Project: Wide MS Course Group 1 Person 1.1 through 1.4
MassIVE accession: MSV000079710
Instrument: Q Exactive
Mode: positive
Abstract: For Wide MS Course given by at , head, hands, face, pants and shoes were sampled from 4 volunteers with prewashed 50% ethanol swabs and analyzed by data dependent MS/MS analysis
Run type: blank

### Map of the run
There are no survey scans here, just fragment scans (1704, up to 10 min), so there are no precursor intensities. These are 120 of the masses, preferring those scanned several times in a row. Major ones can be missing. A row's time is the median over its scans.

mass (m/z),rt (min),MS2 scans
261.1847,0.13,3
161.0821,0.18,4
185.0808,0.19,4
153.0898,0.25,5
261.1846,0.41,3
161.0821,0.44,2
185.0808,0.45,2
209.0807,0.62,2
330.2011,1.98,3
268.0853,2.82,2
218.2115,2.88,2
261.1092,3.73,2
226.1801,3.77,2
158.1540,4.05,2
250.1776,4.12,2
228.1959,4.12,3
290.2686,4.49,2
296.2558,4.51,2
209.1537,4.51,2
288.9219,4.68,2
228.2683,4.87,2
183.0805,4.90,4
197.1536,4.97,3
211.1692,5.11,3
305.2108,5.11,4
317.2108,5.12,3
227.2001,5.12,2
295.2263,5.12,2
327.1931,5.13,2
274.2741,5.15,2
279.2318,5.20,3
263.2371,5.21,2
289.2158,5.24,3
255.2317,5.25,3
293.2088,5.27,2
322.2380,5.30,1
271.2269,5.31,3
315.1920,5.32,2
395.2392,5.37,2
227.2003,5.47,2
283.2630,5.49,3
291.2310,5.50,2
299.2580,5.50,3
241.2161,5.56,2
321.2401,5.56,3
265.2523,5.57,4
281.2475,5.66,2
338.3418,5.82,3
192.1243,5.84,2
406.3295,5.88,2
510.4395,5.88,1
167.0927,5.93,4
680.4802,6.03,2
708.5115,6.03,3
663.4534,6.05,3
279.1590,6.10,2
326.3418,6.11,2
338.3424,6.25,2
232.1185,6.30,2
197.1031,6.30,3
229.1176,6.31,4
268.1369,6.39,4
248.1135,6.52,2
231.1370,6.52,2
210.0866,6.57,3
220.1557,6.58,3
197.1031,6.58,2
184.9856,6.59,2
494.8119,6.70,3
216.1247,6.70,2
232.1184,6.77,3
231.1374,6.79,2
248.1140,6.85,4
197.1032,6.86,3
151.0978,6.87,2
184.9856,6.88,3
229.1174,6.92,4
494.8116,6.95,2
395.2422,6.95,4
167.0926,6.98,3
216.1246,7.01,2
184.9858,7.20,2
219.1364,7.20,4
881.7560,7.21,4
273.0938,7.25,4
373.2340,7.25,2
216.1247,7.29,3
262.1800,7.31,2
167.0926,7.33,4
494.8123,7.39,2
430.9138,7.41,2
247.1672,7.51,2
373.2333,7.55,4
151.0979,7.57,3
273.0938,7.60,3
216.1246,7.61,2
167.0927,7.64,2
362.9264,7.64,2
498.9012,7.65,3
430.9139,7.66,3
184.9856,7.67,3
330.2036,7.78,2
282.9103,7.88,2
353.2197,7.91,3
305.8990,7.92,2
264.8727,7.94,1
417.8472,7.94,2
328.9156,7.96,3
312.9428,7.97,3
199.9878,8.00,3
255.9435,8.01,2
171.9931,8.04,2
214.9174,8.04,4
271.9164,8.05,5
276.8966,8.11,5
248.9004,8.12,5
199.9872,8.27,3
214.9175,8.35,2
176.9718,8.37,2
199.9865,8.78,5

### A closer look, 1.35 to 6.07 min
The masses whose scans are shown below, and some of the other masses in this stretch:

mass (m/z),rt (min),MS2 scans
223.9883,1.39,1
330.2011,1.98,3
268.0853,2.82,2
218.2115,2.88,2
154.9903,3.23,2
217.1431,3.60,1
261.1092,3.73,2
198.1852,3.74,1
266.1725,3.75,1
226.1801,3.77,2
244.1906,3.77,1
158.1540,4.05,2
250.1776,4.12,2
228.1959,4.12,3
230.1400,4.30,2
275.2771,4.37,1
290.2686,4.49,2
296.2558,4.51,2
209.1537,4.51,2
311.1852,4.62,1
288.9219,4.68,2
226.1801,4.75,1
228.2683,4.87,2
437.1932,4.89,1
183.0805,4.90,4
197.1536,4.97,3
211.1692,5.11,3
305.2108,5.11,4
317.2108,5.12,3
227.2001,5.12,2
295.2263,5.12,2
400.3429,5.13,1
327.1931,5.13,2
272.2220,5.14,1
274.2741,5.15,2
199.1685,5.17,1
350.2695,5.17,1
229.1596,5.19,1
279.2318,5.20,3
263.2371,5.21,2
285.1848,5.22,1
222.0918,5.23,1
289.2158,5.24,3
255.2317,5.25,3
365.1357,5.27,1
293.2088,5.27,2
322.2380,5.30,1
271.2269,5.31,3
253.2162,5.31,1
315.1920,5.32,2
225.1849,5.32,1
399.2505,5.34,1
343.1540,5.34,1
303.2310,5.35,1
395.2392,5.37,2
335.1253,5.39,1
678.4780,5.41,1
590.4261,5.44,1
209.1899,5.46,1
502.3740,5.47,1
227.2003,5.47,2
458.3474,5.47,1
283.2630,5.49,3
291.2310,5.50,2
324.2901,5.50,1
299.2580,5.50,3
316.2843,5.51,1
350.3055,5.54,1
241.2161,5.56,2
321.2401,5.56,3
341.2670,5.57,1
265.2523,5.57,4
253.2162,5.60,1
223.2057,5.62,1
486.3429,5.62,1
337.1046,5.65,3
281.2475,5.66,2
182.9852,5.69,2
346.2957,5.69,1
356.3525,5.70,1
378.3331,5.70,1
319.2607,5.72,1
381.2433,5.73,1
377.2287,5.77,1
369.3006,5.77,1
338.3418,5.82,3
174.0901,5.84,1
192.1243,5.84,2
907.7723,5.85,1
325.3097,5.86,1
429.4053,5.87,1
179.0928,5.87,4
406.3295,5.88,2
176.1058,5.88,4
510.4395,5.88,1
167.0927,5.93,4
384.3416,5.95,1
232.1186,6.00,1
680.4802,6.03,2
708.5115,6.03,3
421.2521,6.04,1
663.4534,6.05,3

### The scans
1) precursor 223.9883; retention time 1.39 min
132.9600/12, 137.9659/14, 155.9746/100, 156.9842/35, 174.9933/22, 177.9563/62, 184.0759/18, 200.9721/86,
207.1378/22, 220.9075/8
Reads as inorganic or metal-containing ion. Estimated probability 0.80.

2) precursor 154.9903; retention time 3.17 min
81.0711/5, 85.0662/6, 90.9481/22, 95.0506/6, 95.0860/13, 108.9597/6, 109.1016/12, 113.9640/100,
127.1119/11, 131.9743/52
Probably not a sample metabolite as such: iron adduct ion, FeC4H7N2O+. Estimated probability 0.92.

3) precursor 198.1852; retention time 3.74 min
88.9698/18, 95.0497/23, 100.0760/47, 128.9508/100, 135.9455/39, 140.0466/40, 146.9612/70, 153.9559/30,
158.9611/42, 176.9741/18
Best ion formula, uncertain: C12H24NO+. This scan alone may not settle the call. Some main peaks are unassigned, so the spectrum may be mixed.

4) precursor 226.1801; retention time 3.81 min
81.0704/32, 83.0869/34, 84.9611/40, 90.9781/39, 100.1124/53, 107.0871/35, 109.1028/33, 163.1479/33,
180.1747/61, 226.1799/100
Composition C13H24NO2+; not identified further. This scan alone may not settle the call.

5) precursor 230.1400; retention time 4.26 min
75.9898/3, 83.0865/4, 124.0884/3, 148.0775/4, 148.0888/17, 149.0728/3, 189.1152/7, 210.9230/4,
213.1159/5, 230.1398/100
Composition C12H16N5+; not identified further. This scan alone may not settle the call.

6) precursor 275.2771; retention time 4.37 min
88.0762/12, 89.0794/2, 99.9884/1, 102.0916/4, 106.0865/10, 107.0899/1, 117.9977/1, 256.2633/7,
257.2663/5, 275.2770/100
Mass differences fit H2O to 257.2663.

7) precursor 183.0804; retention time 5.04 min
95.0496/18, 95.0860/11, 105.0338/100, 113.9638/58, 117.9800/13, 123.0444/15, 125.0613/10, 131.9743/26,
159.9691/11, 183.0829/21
Benzophenone, O=C(c1ccccc1)c1ccccc1; C13H10O, [M+H]+. No standard was run.

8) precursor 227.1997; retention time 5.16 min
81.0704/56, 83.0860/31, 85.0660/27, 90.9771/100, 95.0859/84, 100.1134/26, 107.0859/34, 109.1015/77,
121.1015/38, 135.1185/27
By mass alone: 109.1015 C8H13+, 95.0859 C7H11+, 83.0860 C6H11+, 81.0704 C6H9+.

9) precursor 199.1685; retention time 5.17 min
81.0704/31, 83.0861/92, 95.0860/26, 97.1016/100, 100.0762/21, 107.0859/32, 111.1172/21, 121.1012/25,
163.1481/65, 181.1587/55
C12H23O2+; most likely C12H22O2 as [M+H]+. No structure assigned. Estimated probability 0.81.
Peak formulas, by exact mass: 81.0704 C6H9+ | 83.0861 C6H11+ | 95.0860 C7H11+ | 97.1016 C7H13+ | 107.0859 C8H11+ | 111.1172 C8H15+ loss of C4H8O2 | 121.1012 C9H13+ | 163.1481 C12H19+ loss of 2 H2O | 181.1587 C12H21O+ loss of H2O

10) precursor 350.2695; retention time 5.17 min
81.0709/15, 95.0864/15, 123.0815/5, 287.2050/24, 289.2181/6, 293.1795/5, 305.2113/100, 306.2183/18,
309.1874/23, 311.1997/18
Best ion formula, uncertain: C21H36NO3+. Estimated probability 0.59.
Ranked candidates for C21H32O3 [M+NH4]+: 0.09 oxymetholone, CC12CC(=CO)C(=O)CC1CCC1C2CCC2(C)C1CCC2(C)O | 0.04 Alfaxalone, CC(=O)C1CCC2C3CCC4CC(O)CCC4(C)C3C(=O)CC12C | 0.87 not listed
Peak formulas, by exact mass: 81.0709 C6H9+ | 95.0864 C7H11+ | 123.0815 C8H11O+ | 289.2181 C19H29O2+ loss of C2H7NO | 305.2113 C19H29O3+ loss of C2H7N

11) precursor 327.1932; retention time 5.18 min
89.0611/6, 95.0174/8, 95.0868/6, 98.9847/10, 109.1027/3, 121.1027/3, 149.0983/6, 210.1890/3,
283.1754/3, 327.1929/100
Composition C19H28NaO3+; not identified further. This ion alone may not settle the call.

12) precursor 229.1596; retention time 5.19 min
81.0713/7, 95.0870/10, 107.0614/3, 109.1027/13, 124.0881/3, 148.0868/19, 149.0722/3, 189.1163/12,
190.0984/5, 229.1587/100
Composition C16H21O+; not identified further. May be an in-source fragment.

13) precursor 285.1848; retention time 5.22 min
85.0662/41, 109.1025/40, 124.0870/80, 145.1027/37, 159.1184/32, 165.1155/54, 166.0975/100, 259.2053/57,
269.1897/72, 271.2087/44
Best ion formula, uncertain: C19H25O2+. May be an in-source fragment.

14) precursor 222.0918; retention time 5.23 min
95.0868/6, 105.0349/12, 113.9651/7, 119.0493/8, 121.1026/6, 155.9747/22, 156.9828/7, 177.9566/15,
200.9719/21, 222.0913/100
Probably not a sample metabolite as such: iron adduct ion, FeC8H22O3+. Estimated probability 0.62.

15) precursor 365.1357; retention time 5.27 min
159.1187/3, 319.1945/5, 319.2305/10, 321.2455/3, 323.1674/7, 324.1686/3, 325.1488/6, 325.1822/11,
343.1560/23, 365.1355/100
Composition C20H22NaO5+; not identified further. This scan alone may not settle the call.

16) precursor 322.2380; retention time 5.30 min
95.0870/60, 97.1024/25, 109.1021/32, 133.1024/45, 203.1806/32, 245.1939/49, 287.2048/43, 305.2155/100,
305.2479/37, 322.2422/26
Best ion formula, uncertain: C19H32NO3+. This ion alone may not settle the call.

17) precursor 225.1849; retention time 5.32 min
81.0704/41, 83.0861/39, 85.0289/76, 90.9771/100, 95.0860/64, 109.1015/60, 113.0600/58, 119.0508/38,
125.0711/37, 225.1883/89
By mass alone: 113.0600 C6H9O2+, 109.1015 C8H13+, 95.0860 C7H11+, 85.0289 C4H5O2+, 83.0861 C6H11+, 81.0704 C6H9+.

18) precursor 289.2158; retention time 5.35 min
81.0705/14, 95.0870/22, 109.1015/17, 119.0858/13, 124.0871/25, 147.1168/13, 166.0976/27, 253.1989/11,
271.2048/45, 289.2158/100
Composition C19H29O2+; not identified further.

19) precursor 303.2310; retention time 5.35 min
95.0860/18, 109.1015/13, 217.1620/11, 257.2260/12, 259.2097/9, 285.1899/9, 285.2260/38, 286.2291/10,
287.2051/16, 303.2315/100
Composition C20H31O2+; not identified further.

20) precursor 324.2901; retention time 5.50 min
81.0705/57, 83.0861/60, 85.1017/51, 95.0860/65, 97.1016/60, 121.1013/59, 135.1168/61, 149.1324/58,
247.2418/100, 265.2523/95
Composition C20H38NO2+; not identified further. Estimated probability 0.98.
Peak formulas, by exact mass: 81.0705 C6H9+ | 83.0861 C6H11+ | 85.1017 C6H13+ | 95.0860 C7H11+ | 97.1016 C7H13+ | 121.1013 C9H13+ | 135.1168 C10H15+ | 149.1324 C11H17+

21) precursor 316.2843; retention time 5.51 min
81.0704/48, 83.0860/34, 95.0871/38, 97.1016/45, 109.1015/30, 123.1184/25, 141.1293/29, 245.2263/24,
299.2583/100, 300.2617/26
Composition C18H38NO3+; not identified further. This ion alone may not settle the call. Some main peaks are unassigned, so the spectrum may be mixed.

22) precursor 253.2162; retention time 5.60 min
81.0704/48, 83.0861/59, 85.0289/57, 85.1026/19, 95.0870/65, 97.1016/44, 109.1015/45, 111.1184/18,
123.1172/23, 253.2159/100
Composition C16H29O2+; not identified further. Estimated probability 1.00. Likely class: Fatty Acyls.
Peak formulas, by exact mass: 81.0704 C6H9+ | 83.0861 C6H11+ | 85.0289 C4H5O2+ | 97.1016 C7H13+ | 109.1015 C8H13+ | 123.1172 C9H15+ | 253.2159 C16H29O2+ precursor

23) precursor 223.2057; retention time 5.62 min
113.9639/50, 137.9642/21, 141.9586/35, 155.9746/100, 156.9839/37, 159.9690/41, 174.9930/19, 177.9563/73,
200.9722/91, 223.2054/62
C15H27O+; most likely C15H26O as [M+H]+. No structure assigned. Some main peaks are unassigned, so the spectrum may be mixed.

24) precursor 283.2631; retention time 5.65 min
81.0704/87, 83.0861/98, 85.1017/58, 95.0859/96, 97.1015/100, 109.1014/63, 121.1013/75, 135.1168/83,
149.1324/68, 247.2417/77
[M+H]+ of C18H34O2. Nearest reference: FA 18:1; the fit is partial. Belongs to fatty acid.
Peak formulas, by exact mass: 95.0859 C7H11+ | 97.1015 C7H13+ | 109.1014 C8H13+ | 121.1013 C9H13+ | 135.1168 C10H15+ | 149.1324 C11H17+

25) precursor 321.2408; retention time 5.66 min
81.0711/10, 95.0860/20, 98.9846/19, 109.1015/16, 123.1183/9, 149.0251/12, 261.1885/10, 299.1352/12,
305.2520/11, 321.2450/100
By mass alone: 109.1015 C8H13+, 95.0860 C7H11+.

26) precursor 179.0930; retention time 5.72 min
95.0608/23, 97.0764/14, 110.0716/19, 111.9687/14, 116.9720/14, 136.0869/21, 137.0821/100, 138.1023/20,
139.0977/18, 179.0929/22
C8H11N4O+; most likely C8H10N4O as [M+H]+. No structure assigned. Estimated probability 0.82.
Peak formulas, by exact mass: 95.0608 C5H7N2+ loss of C3H4N2O | 97.0764 C5H9N2+ loss of C3H2N2O | 110.0716 C5H8N3+ loss of C3H3NO | 136.0869 C7H10N3+ loss of HNCO | 137.0821 C6H9N4+ loss of C2H2O | 179.0929 C8H11N4O+ precursor

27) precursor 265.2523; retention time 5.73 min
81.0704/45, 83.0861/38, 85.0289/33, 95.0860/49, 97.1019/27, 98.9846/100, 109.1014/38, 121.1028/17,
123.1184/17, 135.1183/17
Elutes with scan 24, and together they fit one molecule, C18H34O2, as [M+H]+ there and [M+H-H2O]+ here. Going by this scan only: By mass alone: 109.1014 C8H13+, 97.1019 C7H13+, 95.0860 C7H11+, 83.0861 C6H11+, 81.0704 C6H9+.

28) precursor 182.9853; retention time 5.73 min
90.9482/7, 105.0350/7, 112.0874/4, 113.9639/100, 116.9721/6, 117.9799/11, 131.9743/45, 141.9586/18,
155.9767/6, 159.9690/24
Reads as inorganic or metal-containing ion. Estimated probability 0.80.

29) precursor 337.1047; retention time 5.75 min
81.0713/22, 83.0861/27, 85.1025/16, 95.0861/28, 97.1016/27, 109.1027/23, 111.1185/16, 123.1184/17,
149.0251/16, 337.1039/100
Composition C18H18NaO5+; not identified further. This ion alone may not settle the call.

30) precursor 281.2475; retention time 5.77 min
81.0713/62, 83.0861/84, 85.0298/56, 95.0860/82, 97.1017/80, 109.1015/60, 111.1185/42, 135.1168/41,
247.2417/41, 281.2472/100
Composition C18H33O2+; not identified further.

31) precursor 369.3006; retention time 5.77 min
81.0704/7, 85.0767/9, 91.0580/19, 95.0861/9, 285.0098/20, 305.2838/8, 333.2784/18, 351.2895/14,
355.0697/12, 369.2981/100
By mass alone: 95.0861 C7H11+, 85.0767 C4H9N2+, 81.0704 C6H9+.

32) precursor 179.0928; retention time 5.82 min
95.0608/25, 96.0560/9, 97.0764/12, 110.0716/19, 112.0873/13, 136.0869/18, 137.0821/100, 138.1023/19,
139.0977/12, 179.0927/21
C8H11N4O+; most likely C8H10N4O as [M+H]+. No structure assigned. Estimated probability 0.83.
Peak formulas, by exact mass: 95.0608 C5H7N2+ loss of C3H4N2O | 96.0560 C4H6N3+ loss of C4H5NO | 97.0764 C5H9N2+ loss of C3H2N2O | 110.0716 C5H8N3+ loss of C3H3NO | 112.0873 C5H10N3+ loss of C3HNO | 136.0869 C7H10N3+ loss of HNCO | 137.0821 C6H9N4+ loss of C2H2O | 179.0927 C8H11N4O+ precursor

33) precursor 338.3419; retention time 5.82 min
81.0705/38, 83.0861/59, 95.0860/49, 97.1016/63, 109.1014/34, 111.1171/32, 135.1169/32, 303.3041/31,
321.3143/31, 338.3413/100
C22H44NO+; most likely C22H43NO as [M+H]+. No structure assigned. Estimated probability 0.97. Likely class: Fatty Acyls.
Peak formulas, by exact mass: 81.0705 C6H9+ | 83.0861 C6H11+ | 95.0860 C7H11+ | 97.1016 C7H13+ | 109.1014 C8H13+ | 111.1171 C8H15+ | 135.1169 C10H15+ | 338.3413 C22H44NO+ precursor

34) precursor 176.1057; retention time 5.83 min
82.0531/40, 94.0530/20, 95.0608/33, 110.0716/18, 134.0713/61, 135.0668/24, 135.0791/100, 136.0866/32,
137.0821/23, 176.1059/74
By mass alone: 135.0668 C6H7N4+, 134.0713 C7H8N3+, 110.0716 C5H8N3+. Possible markers: 110.0716 (histidine immonium).

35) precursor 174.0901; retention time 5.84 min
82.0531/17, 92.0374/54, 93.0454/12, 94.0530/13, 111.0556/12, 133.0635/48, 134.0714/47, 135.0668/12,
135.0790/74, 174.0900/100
By mass alone: 135.0668 C6H7N4+, 134.0714 C7H8N3+.

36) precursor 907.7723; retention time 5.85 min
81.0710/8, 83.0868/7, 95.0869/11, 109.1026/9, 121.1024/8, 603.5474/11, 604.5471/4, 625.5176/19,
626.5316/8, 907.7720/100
Best ion formula, uncertain: C57H104NaO6+.
Peak formulas, by exact mass: 81.0710 C6H9+ | 83.0868 C6H11+ | 121.1024 C9H13+ | 625.5176 C39H70NaO4+ | 907.7720 C57H104NaO6+ precursor

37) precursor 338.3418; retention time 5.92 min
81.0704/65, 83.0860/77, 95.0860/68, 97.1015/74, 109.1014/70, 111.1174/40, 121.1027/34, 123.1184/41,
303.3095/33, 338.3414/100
C22H44NO+; most likely C22H43NO as [M+H]+. No structure assigned. Estimated probability 0.91. Likely class: Fatty Acyls. This scan alone may not settle the call.
Peak formulas, by exact mass: 81.0704 C6H9+ | 83.0860 C6H11+ | 95.0860 C7H11+ | 97.1015 C7H13+ | 109.1014 C8H13+ | 111.1174 C8H15+ | 338.3414 C22H44NO+ precursor

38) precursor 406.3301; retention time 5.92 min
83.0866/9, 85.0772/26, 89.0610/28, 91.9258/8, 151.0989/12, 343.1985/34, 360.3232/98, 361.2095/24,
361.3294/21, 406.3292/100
Best ion formula, uncertain: C23H45NNaO3+. This ion alone may not settle the call.

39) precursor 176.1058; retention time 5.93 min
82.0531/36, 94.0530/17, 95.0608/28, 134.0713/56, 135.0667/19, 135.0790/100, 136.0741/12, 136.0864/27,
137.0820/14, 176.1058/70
By mass alone: 135.0667 C6H7N4+, 134.0713 C7H8N3+.

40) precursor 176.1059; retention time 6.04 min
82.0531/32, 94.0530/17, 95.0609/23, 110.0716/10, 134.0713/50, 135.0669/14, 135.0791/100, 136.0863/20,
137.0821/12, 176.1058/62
By mass alone: 135.0669 C6H7N4+, 134.0713 C7H8N3+, 110.0716 C5H8N3+.

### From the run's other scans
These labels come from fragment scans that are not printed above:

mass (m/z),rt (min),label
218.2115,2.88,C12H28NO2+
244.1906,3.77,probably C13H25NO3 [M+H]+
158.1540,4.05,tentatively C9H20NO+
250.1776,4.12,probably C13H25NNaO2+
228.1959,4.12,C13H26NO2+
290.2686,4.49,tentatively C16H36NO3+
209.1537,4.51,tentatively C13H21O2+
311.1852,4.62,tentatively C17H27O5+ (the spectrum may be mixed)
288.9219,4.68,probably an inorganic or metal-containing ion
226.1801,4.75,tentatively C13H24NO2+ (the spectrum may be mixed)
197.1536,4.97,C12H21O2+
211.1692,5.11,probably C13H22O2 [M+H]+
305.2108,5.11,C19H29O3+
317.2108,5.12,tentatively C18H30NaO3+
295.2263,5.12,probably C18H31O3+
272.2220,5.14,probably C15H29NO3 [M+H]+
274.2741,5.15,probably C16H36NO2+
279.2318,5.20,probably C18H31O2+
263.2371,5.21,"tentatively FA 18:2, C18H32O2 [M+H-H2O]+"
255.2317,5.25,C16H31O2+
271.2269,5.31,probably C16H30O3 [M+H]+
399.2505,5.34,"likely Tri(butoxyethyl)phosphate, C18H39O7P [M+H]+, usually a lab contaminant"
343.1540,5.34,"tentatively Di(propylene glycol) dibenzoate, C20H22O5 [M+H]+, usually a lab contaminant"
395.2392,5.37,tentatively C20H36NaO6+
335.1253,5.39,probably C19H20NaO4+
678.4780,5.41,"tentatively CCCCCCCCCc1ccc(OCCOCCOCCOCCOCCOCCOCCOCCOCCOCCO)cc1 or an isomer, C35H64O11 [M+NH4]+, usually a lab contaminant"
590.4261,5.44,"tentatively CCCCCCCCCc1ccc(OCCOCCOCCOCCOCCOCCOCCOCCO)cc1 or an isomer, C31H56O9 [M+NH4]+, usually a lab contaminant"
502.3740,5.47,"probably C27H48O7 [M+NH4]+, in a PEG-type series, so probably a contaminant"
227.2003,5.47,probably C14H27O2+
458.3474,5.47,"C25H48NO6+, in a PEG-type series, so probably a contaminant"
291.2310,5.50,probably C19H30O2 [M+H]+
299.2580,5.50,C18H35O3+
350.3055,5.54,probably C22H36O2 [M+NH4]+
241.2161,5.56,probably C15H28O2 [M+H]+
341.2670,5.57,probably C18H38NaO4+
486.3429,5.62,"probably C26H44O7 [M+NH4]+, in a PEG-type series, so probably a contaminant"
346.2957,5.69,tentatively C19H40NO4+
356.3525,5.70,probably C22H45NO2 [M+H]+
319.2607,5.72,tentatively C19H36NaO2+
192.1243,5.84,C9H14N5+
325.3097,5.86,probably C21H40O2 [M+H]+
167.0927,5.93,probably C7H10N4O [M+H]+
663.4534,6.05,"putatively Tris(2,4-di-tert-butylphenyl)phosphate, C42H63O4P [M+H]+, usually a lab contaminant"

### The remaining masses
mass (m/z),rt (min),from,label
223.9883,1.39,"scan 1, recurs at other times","probably an inorganic or metal-containing ion (perhaps background, or a peak's tail)"
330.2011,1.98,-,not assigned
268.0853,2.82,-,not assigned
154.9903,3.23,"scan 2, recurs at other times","probably an iron adduct ion (perhaps background, or a peak's tail)"
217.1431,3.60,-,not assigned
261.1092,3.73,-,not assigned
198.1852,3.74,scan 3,tentatively C12H24NO+ (the spectrum may be mixed)
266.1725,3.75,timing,probably [M+Na]+ of the molecule that gives 244.1906 (C13H25NO3)
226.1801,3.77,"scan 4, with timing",probably [M+H-H2O]+ of the molecule that gives 244.1906 (C13H25NO3)
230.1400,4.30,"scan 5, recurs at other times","probably C12H16N5+ (perhaps background, or a peak's tail)"
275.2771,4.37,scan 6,not assigned
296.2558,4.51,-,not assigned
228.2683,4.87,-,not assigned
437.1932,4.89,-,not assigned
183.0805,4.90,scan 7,"likely Benzophenone, C13H10O [M+H]+, usually a lab contaminant"
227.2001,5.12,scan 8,not assigned
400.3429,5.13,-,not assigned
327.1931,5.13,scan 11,probably C19H28NaO3+
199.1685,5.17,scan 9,probably C12H22O2 [M+H]+
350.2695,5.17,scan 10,tentatively C21H36NO3+
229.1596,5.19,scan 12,probably C16H21O+
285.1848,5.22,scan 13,tentatively C19H25O2+
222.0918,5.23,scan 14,probably an iron adduct ion
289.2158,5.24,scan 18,probably C19H29O2+
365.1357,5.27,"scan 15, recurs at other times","probably C20H22NaO5+ (perhaps background, or a peak's tail)"
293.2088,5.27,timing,probably [M+Na]+ of the molecule that gives 271.2269 (C16H30O3)
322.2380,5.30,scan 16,tentatively C19H32NO3+
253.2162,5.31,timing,probably [M+H-H2O]+ of the molecule that gives 271.2269 (C16H30O3)
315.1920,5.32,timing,probably [M+2Na-H]+ of the molecule that gives 271.2269 (C16H30O3)
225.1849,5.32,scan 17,not assigned
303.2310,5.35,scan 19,probably C20H31O2+
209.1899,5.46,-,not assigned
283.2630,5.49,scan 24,"tentatively FA 18:1 or an isomer, C18H34O2 [M+H]+"
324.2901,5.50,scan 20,C20H38NO2+
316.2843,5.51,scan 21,probably C18H38NO3+ (the spectrum may be mixed)
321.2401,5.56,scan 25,not assigned
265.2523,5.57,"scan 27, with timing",probably [M+H-H2O]+ of the molecule that gives 283.2630 (tentatively FA 18:1 or an isomer)
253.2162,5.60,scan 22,C16H29O2+
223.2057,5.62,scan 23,probably C15H26O [M+H]+ (the spectrum may be mixed)
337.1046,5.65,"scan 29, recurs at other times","probably C18H18NaO5+ (perhaps background, or a peak's tail)"
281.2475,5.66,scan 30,probably C18H33O2+
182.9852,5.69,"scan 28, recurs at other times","probably an inorganic or metal-containing ion (perhaps background, or a peak's tail)"
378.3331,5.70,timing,probably [M+Na]+ of the molecule that gives 356.3525 (C22H45NO2)
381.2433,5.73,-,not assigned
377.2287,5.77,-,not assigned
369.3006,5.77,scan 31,not assigned
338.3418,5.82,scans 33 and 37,probably C22H43NO [M+H]+
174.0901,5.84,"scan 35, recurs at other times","not assigned (perhaps background, or a peak's tail)"
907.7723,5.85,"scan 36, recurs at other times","tentatively C57H104NaO6+ (perhaps background, or a peak's tail)"
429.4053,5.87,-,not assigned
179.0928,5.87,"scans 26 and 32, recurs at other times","probably C8H10N4O [M+H]+ (perhaps background, or a peak's tail)"
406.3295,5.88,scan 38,tentatively C23H45NNaO3+
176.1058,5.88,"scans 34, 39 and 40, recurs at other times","not assigned (perhaps background, or a peak's tail)"
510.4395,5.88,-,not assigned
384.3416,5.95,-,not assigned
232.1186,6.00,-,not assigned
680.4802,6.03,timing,"probably [M+NH4]+ of the molecule that gives 663.4534 (putatively Tris(2,4-di-tert-butylphenyl)phosphate), usually a lab contaminant"
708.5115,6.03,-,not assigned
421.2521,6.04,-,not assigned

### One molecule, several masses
- At 3.77 min, 3 masses probably come from one molecule, C13H25NO3: 244.1906 [M+H]+, 266.1725 [M+Na]+ and 226.1801 [M+H-H2O]+.
- At 5.31 min, 4 masses probably come from one molecule, C16H30O3: 271.2269 [M+H]+, 293.2088 [M+Na]+, 253.2162 [M+H-H2O]+ and 315.1920 [M+2Na-H]+.
- At 5.49 min, 2 masses probably come from one molecule, tentatively FA 18:1 or an isomer (C18H34O2): 283.2630 [M+H]+ and 265.2523 [M+H-H2O]+.
- At 5.70 min, 2 masses probably come from one molecule, C22H45NO2: 356.3525 [M+H]+ and 378.3331 [M+Na]+.
- At 6.05 min, 2 masses probably come from one molecule, putatively Tris(2,4-di-tert-butylphenyl)phosphate (C42H63O4P), usually a lab contaminant: 663.4534 [M+H]+ and 680.4802 [M+NH4]+.